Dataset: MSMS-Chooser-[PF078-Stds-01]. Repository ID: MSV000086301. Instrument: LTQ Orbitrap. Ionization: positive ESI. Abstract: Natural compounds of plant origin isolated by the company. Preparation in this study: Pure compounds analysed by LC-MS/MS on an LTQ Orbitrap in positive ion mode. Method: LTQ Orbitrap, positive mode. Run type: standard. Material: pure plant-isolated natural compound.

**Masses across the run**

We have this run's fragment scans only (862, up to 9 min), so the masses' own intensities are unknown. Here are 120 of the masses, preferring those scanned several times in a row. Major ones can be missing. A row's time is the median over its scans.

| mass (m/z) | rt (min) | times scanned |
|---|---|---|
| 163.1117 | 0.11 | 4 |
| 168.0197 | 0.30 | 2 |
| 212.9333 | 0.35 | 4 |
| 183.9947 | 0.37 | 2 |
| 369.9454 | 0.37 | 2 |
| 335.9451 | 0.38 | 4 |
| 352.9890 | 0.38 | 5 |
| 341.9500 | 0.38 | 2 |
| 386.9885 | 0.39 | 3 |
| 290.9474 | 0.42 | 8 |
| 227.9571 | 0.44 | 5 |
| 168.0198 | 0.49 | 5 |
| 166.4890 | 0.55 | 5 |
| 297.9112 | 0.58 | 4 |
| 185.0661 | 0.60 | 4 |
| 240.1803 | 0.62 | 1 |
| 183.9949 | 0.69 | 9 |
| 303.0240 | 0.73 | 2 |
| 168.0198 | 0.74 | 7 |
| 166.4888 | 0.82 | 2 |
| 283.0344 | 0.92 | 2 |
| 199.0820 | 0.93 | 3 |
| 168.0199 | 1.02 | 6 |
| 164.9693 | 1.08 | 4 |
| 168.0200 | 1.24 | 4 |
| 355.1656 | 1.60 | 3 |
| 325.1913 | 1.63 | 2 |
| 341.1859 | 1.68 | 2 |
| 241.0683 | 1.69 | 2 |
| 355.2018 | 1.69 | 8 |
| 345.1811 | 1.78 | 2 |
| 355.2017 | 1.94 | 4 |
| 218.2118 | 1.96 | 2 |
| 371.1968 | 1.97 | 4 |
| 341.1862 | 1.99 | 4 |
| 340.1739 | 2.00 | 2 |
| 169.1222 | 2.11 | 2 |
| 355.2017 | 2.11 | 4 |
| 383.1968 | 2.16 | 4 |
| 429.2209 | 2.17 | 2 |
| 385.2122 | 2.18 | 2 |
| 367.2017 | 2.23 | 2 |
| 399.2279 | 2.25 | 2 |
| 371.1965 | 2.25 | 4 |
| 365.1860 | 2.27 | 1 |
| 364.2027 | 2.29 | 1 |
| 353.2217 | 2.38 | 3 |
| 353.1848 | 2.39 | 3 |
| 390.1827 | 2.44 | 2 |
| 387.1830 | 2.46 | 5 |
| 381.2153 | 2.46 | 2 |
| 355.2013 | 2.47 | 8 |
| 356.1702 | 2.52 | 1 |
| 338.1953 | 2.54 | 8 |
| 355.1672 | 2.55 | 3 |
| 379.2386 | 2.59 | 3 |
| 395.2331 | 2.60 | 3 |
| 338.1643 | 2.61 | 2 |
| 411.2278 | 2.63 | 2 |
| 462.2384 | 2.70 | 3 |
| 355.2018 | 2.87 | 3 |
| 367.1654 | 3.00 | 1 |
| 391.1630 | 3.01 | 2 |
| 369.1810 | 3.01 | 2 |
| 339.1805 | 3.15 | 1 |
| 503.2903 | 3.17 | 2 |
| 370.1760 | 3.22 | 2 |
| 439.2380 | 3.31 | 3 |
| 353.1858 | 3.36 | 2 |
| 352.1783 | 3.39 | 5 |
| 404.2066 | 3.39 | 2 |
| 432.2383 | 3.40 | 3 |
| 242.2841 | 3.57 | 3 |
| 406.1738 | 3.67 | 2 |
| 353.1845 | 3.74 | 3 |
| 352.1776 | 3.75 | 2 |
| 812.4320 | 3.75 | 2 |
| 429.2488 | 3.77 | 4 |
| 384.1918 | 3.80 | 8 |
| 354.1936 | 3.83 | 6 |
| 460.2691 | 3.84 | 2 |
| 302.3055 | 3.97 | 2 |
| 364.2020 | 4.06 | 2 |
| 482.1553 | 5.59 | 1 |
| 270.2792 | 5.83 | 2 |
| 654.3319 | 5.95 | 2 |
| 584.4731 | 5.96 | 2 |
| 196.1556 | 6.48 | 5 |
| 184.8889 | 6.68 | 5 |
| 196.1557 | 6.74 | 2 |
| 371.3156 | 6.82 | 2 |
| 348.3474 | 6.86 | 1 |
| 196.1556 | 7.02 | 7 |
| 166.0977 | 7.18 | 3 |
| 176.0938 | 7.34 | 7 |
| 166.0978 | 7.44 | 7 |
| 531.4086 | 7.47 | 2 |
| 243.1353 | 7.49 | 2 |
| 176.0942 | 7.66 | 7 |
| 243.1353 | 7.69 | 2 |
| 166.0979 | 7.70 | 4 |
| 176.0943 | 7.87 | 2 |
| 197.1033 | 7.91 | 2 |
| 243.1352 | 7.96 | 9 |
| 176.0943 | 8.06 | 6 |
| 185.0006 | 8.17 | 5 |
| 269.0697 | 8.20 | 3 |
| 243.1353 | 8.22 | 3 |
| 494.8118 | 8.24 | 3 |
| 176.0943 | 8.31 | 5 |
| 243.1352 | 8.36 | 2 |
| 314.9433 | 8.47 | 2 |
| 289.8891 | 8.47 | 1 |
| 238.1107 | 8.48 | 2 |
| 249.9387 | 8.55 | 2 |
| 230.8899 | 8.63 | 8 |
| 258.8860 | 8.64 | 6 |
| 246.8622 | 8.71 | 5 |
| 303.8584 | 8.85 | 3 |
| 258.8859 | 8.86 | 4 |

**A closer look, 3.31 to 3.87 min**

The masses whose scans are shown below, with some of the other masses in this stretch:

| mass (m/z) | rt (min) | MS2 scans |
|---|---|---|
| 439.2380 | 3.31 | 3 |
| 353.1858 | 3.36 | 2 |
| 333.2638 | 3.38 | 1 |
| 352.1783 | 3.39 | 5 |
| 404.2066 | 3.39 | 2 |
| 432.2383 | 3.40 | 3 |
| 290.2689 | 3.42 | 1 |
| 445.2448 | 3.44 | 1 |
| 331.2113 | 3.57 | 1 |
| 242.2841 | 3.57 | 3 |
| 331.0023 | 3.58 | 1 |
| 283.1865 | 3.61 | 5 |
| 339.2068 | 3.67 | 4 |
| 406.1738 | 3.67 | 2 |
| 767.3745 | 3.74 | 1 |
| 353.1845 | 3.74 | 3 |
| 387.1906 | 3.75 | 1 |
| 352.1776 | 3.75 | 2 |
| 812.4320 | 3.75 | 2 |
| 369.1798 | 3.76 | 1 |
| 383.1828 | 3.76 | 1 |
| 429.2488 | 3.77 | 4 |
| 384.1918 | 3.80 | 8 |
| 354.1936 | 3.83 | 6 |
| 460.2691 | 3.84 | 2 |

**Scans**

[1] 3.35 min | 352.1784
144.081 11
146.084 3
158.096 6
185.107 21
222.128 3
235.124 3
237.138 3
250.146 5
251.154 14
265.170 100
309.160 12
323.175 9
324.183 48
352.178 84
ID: Neutral losses: CO to 324.183. Low-mass fragments fit 158.096 C11H12N+, 144.081 C10H10N+. Ranked ion formulas (unconfirmed): C18H27ClN3O2+, score 0.11.

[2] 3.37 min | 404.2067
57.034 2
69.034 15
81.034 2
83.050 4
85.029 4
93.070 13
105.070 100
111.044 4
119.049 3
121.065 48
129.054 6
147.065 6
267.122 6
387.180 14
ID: Likely formula C22H26O6 ([M+NH4]+, ion C22H30NO6+). Estimated probability 0.97.
Possible structures for C22H26O6 [M+NH4]+ (probability):
Cc1ccc(C2OC3COC(c4ccc(C)cc4)OC3C(C(O)CO)O2)cc1 0.47
Cc1ccc(C2OCC(C(O)C(O)C3COC(c4ccc(C)cc4)O3)O2)cc1 0.09
Cc1ccccc1C1OC2COC(c3ccccc3C)OC2C(C(O)CO)O1 0.04
Cc1ccc(C2OCC(C3OC(c4ccc(C)cc4)OC3C(O)CO)O2)cc1 0.03
other 0.37
Annotated peaks:
69.034 = C4H5O+
83.050 = C5H7O+
85.029 = C4H5O2+
93.070 = C7H9+
105.070 = C8H9+
121.065 = C8H9O+
129.054 = C6H9O3+
147.065 = C6H11O4+
267.122 = C14H19O5+
387.180 = C22H27O6+

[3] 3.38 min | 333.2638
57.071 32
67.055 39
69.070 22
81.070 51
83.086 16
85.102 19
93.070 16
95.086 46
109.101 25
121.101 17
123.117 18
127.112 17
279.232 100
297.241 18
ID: Likely formula C18H36O5 ([M+H]+, ion C18H37O5+). Estimated probability 0.96. Class: Fatty Acyls.
Possible structures for C18H36O5 [M+H]+ (probability):
CCCCCC(O)C(O)CC(O)CCCCCCCCC(=O)O (in silico) 0.05
9,10,13-trihydroxystearic acid, CCCCCC(O)CCC(O)C(O)CCCCCCCC(=O)O 0.04
9,12,13-trihydroxyoctadecanoic acid, CCCCCC(O)C(O)CCC(O)CCCCCCCC(=O)O (in silico) 0.03
other 0.88
Annotated peaks:
57.071 = C4H9+
67.055 = C5H7+
69.070 = C5H9+
81.070 = C6H9+
83.086 = C6H11+
85.102 = C6H13+
93.070 = C7H9+
95.086 = C7H11+
109.101 = C8H13+
121.101 = C9H13+
123.117 = C9H15+
127.112 = C8H15O+
279.232 = C18H31O2+
297.241 = C18H33O3+

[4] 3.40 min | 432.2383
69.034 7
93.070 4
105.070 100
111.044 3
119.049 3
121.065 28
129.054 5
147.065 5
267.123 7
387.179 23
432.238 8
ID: Best ion formula, uncertain: C24H34NO6+. Estimated probability 0.85.
Annotated peaks:
69.034 = C4H5O+
93.070 = C7H9+
105.070 = C8H9+
121.065 = C8H9O+
129.054 = C6H9O3+
147.065 = C6H11O4+
267.123 = C14H19O5+
387.179 = C22H27O6+
432.238 = C24H34NO6+ (precursor)

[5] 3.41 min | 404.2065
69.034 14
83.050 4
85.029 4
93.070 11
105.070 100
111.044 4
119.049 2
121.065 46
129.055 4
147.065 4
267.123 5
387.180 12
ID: Likely formula C22H26O6 ([M+NH4]+, ion C22H30NO6+). Estimated probability 0.97.
Possible structures for C22H26O6 [M+NH4]+ (probability):
Cc1ccc(C2OC3COC(c4ccc(C)cc4)OC3C(C(O)CO)O2)cc1 0.47
Cc1ccc(C2OCC(C(O)C(O)C3COC(c4ccc(C)cc4)O3)O2)cc1 0.09
Cc1ccccc1C1OC2COC(c3ccccc3C)OC2C(C(O)CO)O1 0.04
Cc1ccc(C2OCC(C3OC(c4ccc(C)cc4)OC3C(O)CO)O2)cc1 0.03
other 0.37
Annotated peaks:
69.034 = C4H5O+
83.050 = C5H7O+
85.029 = C4H5O2+
93.070 = C7H9+
105.070 = C8H9+
121.065 = C8H9O+
129.055 = C6H9O3+
267.123 = C14H19O5+
387.180 = C22H27O6+

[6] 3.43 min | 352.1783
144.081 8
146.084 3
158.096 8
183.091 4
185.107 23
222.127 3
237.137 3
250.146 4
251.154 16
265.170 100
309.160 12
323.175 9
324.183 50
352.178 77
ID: Neutral losses: CO to 324.183. Low-mass fragments fit 158.096 C11H12N+, 144.081 C10H10N+. Ranked ion formulas (unconfirmed): C18H27ClN3O2+, score 0.13.

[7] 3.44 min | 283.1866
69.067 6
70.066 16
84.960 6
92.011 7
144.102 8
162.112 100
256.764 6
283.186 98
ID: [M+H]+ of C11H26N2O6, probably Bis-tris propane, OCC(CO)(CO)NCCCNC(CO)(CO)CO. Estimated probability 0.72.
Possible structures for C11H26N2O6 [M+H]+ (probability):
Bis-tris propane, OCC(CO)(CO)NCCCNC(CO)(CO)CO 0.72
other 0.28
Annotated peaks:
70.066 = C4H8N+
144.102 = C7H14NO2+
162.112 = C7H16NO3+ (piece *CCCNC(CO)(CO)CO)
283.186 = C11H27N2O6+ (precursor)

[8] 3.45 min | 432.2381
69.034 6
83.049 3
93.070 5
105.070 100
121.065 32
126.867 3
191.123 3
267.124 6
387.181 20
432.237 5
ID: Best ion formula, uncertain: C24H34NO6+. Estimated probability 0.85.
Annotated peaks:
69.034 = C4H5O+
93.070 = C7H9+
105.070 = C8H9+
121.065 = C8H9O+
267.124 = C14H19O5+
387.181 = C22H27O6+
432.237 = C24H34NO6+ (precursor)

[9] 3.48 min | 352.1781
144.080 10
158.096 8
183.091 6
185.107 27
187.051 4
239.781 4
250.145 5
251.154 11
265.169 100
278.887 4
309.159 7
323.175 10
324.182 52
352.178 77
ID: Neutral losses: CO to 324.182. Low-mass fragments fit 158.096 C11H12N+, 144.080 C10H10N+.

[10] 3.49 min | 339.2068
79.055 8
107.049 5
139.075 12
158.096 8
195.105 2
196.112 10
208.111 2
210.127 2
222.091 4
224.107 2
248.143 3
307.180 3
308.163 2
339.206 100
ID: Likely formula C21H26N2O2 ([M+H]+, ion C21H27N2O2+). Estimated probability 0.98.
Possible structures for C21H26N2O2 [M+H]+ (probability):
Talcarpine, CC1OCC2C(CC3c4c(c5ccccc5n4C)CC2N3C)C1C=O 0.05
CC=C1CN(C)C2Cc3c([nH]c4ccccc34)CCC1C2C(=O)OC (in silico) 0.05
other 0.90
Annotated peaks:
79.055 = C6H7+
107.049 = C7H7O+
139.075 = C8H11O2+
158.096 = C11H12N+
195.105 = C14H13N+•
196.112 = C14H14N+
208.111 = C15H14N+
210.127 = C15H16N+
222.091 = C15H12NO+
224.107 = C15H14NO+
248.143 = C18H18N+
307.180 = C20H23N2O+
308.163 = C20H22NO2+
339.206 = C21H27N2O2+ (precursor)

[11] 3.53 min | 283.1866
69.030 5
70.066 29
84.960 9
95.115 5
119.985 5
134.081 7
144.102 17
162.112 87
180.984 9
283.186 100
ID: [M+H]+ of C11H26N2O6, probably Bis-tris propane, OCC(CO)(CO)NCCCNC(CO)(CO)CO. Estimated probability 0.71.
Possible structures for C11H26N2O6 [M+H]+ (probability):
Bis-tris propane, OCC(CO)(CO)NCCCNC(CO)(CO)CO 0.71
other 0.29
Annotated peaks:
70.066 = C4H8N+
134.081 = C5H12NO3+ (piece *CNC(CO)(CO)CO)
144.102 = C7H14NO2+
162.112 = C7H16NO3+ (piece *CCCNC(CO)(CO)CO)
283.186 = C11H27N2O6+ (precursor)

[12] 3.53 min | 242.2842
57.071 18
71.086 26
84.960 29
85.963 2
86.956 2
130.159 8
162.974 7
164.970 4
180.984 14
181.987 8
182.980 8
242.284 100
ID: The ion is C16H36N+.

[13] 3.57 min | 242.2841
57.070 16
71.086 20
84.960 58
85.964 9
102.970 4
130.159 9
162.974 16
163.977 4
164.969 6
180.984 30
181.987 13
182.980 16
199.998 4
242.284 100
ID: The ion is C16H36N+.

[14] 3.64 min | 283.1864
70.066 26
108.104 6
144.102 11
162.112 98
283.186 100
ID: [M+H]+ of C11H26N2O6, probably Bis-tris propane, OCC(CO)(CO)NCCCNC(CO)(CO)CO. Estimated probability 0.73.
Possible structures for C11H26N2O6 [M+H]+ (probability):
Bis-tris propane, OCC(CO)(CO)NCCCNC(CO)(CO)CO 0.73
other 0.27
Annotated peaks:
70.066 = C4H8N+
144.102 = C7H14NO2+
162.112 = C7H16NO3+ (piece *CCCNC(CO)(CO)CO)
283.186 = C11H27N2O6+ (precursor)

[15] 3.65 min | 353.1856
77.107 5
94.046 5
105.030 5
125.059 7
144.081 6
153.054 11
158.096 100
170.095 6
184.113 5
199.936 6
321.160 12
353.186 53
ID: Best ion formula, uncertain: C21H25N2O3+. Estimated probability 0.82.
Possible structures for C21H24N2O3 [M+H]+ (probability):
COC(=O)C1=COCC2CN3CCc4c([nH]c5cc(C)ccc45)C3CC12 0.10
COc1ccc(CC(=O)NCc2ccc3c(c2)cc(C)n3C)cc1OC 0.03
other 0.87
Annotated peaks:
105.030 = C2H5N2O3+
125.059 = C7H9O2+
144.081 = C10H10N+
153.054 = C8H9O3+
158.096 = C11H12N+
184.113 = C13H14N+
321.160 = C20H21N2O2+
353.186 = C21H25N2O3+ (precursor)

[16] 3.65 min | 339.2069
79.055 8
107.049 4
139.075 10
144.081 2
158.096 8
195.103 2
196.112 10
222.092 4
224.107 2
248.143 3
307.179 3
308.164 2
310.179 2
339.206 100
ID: Likely formula C21H26N2O2 ([M+H]+, ion C21H27N2O2+). Estimated probability 0.98.
Possible structures for C21H26N2O2 [M+H]+ (probability):
Talcarpine, CC1OCC2C(CC3c4c(c5ccccc5n4C)CC2N3C)C1C=O 0.05
CC=C1CN(C)C2Cc3c([nH]c4ccccc34)CCC1C2C(=O)OC (in silico) 0.05
other 0.90
Annotated peaks:
79.055 = C6H7+
107.049 = C7H7O+
139.075 = C8H11O2+
144.081 = C10H10N+
158.096 = C11H12N+
195.103 = C14H13N+•
196.112 = C14H14N+
222.092 = C15H12NO+
224.107 = C15H14NO+
248.143 = C18H18N+
307.179 = C20H23N2O+
308.164 = C20H22NO2+
310.179 = C20H24NO2+
339.206 = C21H27N2O2+ (precursor)

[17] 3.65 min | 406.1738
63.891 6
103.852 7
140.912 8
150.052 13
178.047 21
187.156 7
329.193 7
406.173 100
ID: Best ion formula, uncertain: C21H25N3NaO4+. Another ion of the same compound would help confirm this.

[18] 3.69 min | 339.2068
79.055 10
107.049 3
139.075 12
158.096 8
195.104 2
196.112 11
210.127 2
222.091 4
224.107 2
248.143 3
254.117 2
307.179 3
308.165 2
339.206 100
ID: Likely formula C21H26N2O2 ([M+H]+, ion C21H27N2O2+). Estimated probability 0.98.
Possible structures for C21H26N2O2 [M+H]+ (probability):
Talcarpine, CC1OCC2C(CC3c4c(c5ccccc5n4C)CC2N3C)C1C=O 0.05
CC=C1CN(C)C2Cc3c([nH]c4ccccc34)CCC1C2C(=O)OC (in silico) 0.05
other 0.90
Annotated peaks:
79.055 = C6H7+
107.049 = C7H7O+
139.075 = C8H11O2+
158.096 = C11H12N+
195.104 = C14H13N+•
196.112 = C14H14N+
210.127 = C15H16N+
222.091 = C15H12NO+
224.107 = C15H14NO+
248.143 = C18H18N+
254.117 = C16H16NO2+
307.179 = C20H23N2O+
308.165 = C20H22NO2+
339.206 = C21H27N2O2+ (precursor)

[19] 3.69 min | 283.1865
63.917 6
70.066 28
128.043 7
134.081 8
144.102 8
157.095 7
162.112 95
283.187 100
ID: [M+H]+ of C11H26N2O6, probably Bis-tris propane, OCC(CO)(CO)NCCCNC(CO)(CO)CO. Estimated probability 0.72.
Possible structures for C11H26N2O6 [M+H]+ (probability):
Bis-tris propane, OCC(CO)(CO)NCCCNC(CO)(CO)CO 0.72
other 0.28
Annotated peaks:
70.066 = C4H8N+
134.081 = C5H12NO3+ (piece *CNC(CO)(CO)CO)
144.102 = C7H14NO2+
162.112 = C7H16NO3+ (piece *CCCNC(CO)(CO)CO)
283.187 = C11H27N2O6+ (precursor)

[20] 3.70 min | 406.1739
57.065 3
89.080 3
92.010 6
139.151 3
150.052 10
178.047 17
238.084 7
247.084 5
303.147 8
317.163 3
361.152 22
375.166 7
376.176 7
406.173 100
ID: Best ion formula, uncertain: C21H25N3NaO4+. Estimated probability 0.68.
Annotated peaks:
92.010 = C3H3NNaO+
150.052 = C6H9NNaO2+
178.047 = C7H9NNaO3+
247.084 = C14H12N2NaO+
303.147 = C18H20N2NaO+
317.163 = C19H22N2NaO+
361.152 = C20H22N2NaO3+
406.173 = C21H25N3NaO4+ (precursor)

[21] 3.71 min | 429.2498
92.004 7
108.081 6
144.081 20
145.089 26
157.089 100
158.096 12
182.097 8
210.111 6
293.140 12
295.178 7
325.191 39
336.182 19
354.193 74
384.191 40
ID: Neutral losses: C2H7N to 384.191. Low-mass fragments fit 158.096 C11H12N+, 144.081 C10H10N+, 108.081 C7H10N+. Ranked ion formulas (unconfirmed): C23H33N4O4+, score 0.17.

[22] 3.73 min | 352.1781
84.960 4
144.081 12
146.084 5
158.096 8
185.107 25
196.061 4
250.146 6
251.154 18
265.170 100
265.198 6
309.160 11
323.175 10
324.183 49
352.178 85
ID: Neutral losses: CO to 324.183. Low-mass fragments fit 158.096 C11H12N+, 144.081 C10H10N+.

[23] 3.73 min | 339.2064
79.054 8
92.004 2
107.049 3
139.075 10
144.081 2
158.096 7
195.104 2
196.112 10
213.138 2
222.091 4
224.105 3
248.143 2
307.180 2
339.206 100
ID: Likely formula C21H26N2O2 ([M+H]+, ion C21H27N2O2+). Estimated probability 0.98.
Possible structures for C21H26N2O2 [M+H]+ (probability):
Talcarpine, CC1OCC2C(CC3c4c(c5ccccc5n4C)CC2N3C)C1C=O 0.05
CC=C1CN(C)C2Cc3c([nH]c4ccccc34)CCC1C2C(=O)OC (in silico) 0.05
other 0.90
Annotated peaks:
79.054 = C6H7+
107.049 = C7H7O+
139.075 = C8H11O2+
144.081 = C10H10N+
158.096 = C11H12N+
195.104 = C14H13N+•
196.112 = C14H14N+
213.138 = C14H17N2+
222.091 = C15H12NO+
248.143 = C18H18N+
307.180 = C20H23N2O+
339.206 = C21H27N2O2+ (precursor)

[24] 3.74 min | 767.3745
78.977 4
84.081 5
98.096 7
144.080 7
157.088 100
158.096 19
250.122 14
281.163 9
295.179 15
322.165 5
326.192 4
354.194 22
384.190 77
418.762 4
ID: Best ion formula, uncertain: C42H51N6O8+. Another ion of the same compound would help confirm this. Estimated probability 0.63.
Annotated peaks:
84.081 = C5H10N+
98.096 = C6H12N+
144.080 = C10H10N+
157.088 = C11H11N+•
158.096 = C11H12N+
250.122 = C17H16NO+
295.179 = C19H23N2O+
384.190 = C21H26N3O4+

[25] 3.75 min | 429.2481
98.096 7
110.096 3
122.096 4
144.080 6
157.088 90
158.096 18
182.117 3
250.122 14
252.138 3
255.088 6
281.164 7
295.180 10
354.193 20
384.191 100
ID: Neutral losses: C2H7N to 384.191. Low-mass fragments fit 158.096 C11H12N+, 144.080 C10H10N+, 98.096 C6H12N+.

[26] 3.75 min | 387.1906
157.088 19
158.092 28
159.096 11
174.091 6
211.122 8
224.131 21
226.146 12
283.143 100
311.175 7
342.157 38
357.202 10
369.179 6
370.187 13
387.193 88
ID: Best ion formula, uncertain: C21H27N2O5+. Estimated probability 0.58.
Annotated peaks:
157.088 = C11H11N+•
174.091 = C11H12NO+
211.122 = C14H15N2+
224.131 = C15H16N2+•
226.146 = C15H18N2+•
283.143 = C17H19N2O2+
311.175 = C19H23N2O2+
342.157 = C19H22N2O4+•
369.179 = C21H25N2O4+
370.187 = C21H26N2O4+•
387.193 = C21H27N2O5+ (precursor)

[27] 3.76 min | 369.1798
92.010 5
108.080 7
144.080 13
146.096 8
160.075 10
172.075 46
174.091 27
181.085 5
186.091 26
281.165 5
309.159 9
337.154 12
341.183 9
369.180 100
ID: Likely formula C21H24N2O4 ([M+H]+, ion C21H25N2O4+). Estimated probability 0.92.
Possible structures for C21H24N2O4 [M+H]+ (probability):
CC=C1CN2C3CC1C(O)(C(=O)OC)C2CC31C(=O)N(C)c2ccccc21 0.22
other 0.78
Annotated peaks:
108.080 = C7H10N+
144.080 = C10H10N+
146.096 = C10H12N+
160.075 = C10H10NO+
172.075 = C11H10NO+
174.091 = C11H12NO+
181.085 = C10H13O3+
186.091 = C12H12NO+
281.165 = C18H21N2O+
309.159 = C19H21N2O2+
337.154 = C20H21N2O3+
369.180 = C21H25N2O4+ (precursor)

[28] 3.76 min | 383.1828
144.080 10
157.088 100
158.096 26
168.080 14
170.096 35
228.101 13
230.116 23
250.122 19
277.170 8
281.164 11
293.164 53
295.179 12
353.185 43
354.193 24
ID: Low-mass fragments fit 158.096 C11H12N+, 144.080 C10H10N+.

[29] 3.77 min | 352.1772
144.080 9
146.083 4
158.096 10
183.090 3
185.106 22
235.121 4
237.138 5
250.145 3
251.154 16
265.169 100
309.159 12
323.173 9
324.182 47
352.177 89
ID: Neutral losses: CO to 324.182. Low-mass fragments fit 158.096 C11H12N+, 144.080 C10H10N+.

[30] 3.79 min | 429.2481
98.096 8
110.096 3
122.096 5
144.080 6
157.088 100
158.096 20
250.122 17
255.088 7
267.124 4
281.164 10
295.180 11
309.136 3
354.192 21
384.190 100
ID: Neutral losses: C2H7N to 384.190. Low-mass fragments fit 158.096 C11H12N+, 144.080 C10H10N+, 98.096 C6H12N+.

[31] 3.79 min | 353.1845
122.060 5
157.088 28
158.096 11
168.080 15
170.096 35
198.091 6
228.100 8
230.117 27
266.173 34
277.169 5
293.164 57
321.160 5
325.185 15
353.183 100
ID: Likely formula C21H24N2O3 ([M+H]+, ion C21H25N2O3+). Estimated probability 0.89.
Annotated peaks:
122.060 = C7H8NO+
157.088 = C11H11N+•
158.096 = C11H12N+
168.080 = C12H10N+
170.096 = C12H12N+
198.091 = C13H12NO+
230.117 = C14H16NO2+
277.169 = C19H21N2+
293.164 = C19H21N2O+
321.160 = C20H21N2O2+
353.183 = C21H25N2O3+ (precursor)

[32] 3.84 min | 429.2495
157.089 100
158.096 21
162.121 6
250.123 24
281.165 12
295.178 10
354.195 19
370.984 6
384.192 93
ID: Neutral losses: C2H7N to 384.192. Low-mass fragments fit 158.096 C11H12N+. Ranked ion formulas (unconfirmed): C23H33N4O4+, score 0.16.

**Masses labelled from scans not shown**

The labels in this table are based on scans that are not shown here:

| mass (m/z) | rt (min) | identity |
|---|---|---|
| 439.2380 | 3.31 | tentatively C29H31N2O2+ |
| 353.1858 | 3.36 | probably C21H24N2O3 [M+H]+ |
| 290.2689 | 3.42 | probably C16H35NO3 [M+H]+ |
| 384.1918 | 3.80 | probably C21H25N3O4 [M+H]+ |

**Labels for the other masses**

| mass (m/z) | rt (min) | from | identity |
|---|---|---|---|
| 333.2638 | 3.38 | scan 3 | probably C18H36O5 [M+H]+ |
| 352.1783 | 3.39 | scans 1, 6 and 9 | unlabelled |
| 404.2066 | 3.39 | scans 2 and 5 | probably C22H26O6 [M+NH4]+ |
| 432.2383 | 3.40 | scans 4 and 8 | tentatively C24H34NO6+ |
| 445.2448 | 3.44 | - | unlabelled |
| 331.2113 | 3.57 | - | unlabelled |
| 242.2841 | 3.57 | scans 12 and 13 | probably C16H36N+ |
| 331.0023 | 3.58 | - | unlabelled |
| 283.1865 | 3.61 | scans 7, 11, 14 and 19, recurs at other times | likely Bis-tris propane, C11H26N2O6 [M+H]+, usually a lab contaminant (perhaps background, or a peak's tail) |
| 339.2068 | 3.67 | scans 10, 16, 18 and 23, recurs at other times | probably C21H26N2O2 [M+H]+ (perhaps background, or a peak's tail) |
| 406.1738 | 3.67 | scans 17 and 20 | tentatively C21H25N3NaO4+ |
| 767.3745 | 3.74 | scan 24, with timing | probably [2M+H]+ of the molecule that gives 384.1918 (C21H25N3O4) |
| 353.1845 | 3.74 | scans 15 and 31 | probably C21H24N2O3 [M+H]+ |
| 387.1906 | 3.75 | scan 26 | tentatively C21H27N2O5+ |
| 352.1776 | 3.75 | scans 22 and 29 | unlabelled |
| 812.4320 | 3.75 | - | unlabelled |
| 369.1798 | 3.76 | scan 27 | probably C21H24N2O4 [M+H]+ |
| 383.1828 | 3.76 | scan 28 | unlabelled |
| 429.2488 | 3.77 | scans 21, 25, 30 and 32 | unlabelled |
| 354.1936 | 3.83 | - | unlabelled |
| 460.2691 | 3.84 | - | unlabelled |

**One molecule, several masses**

- At 3.80 min, 2 masses probably come from one molecule, C21H25N3O4: 384.1918 [M+H]+ and 767.3745 [2M+H]+.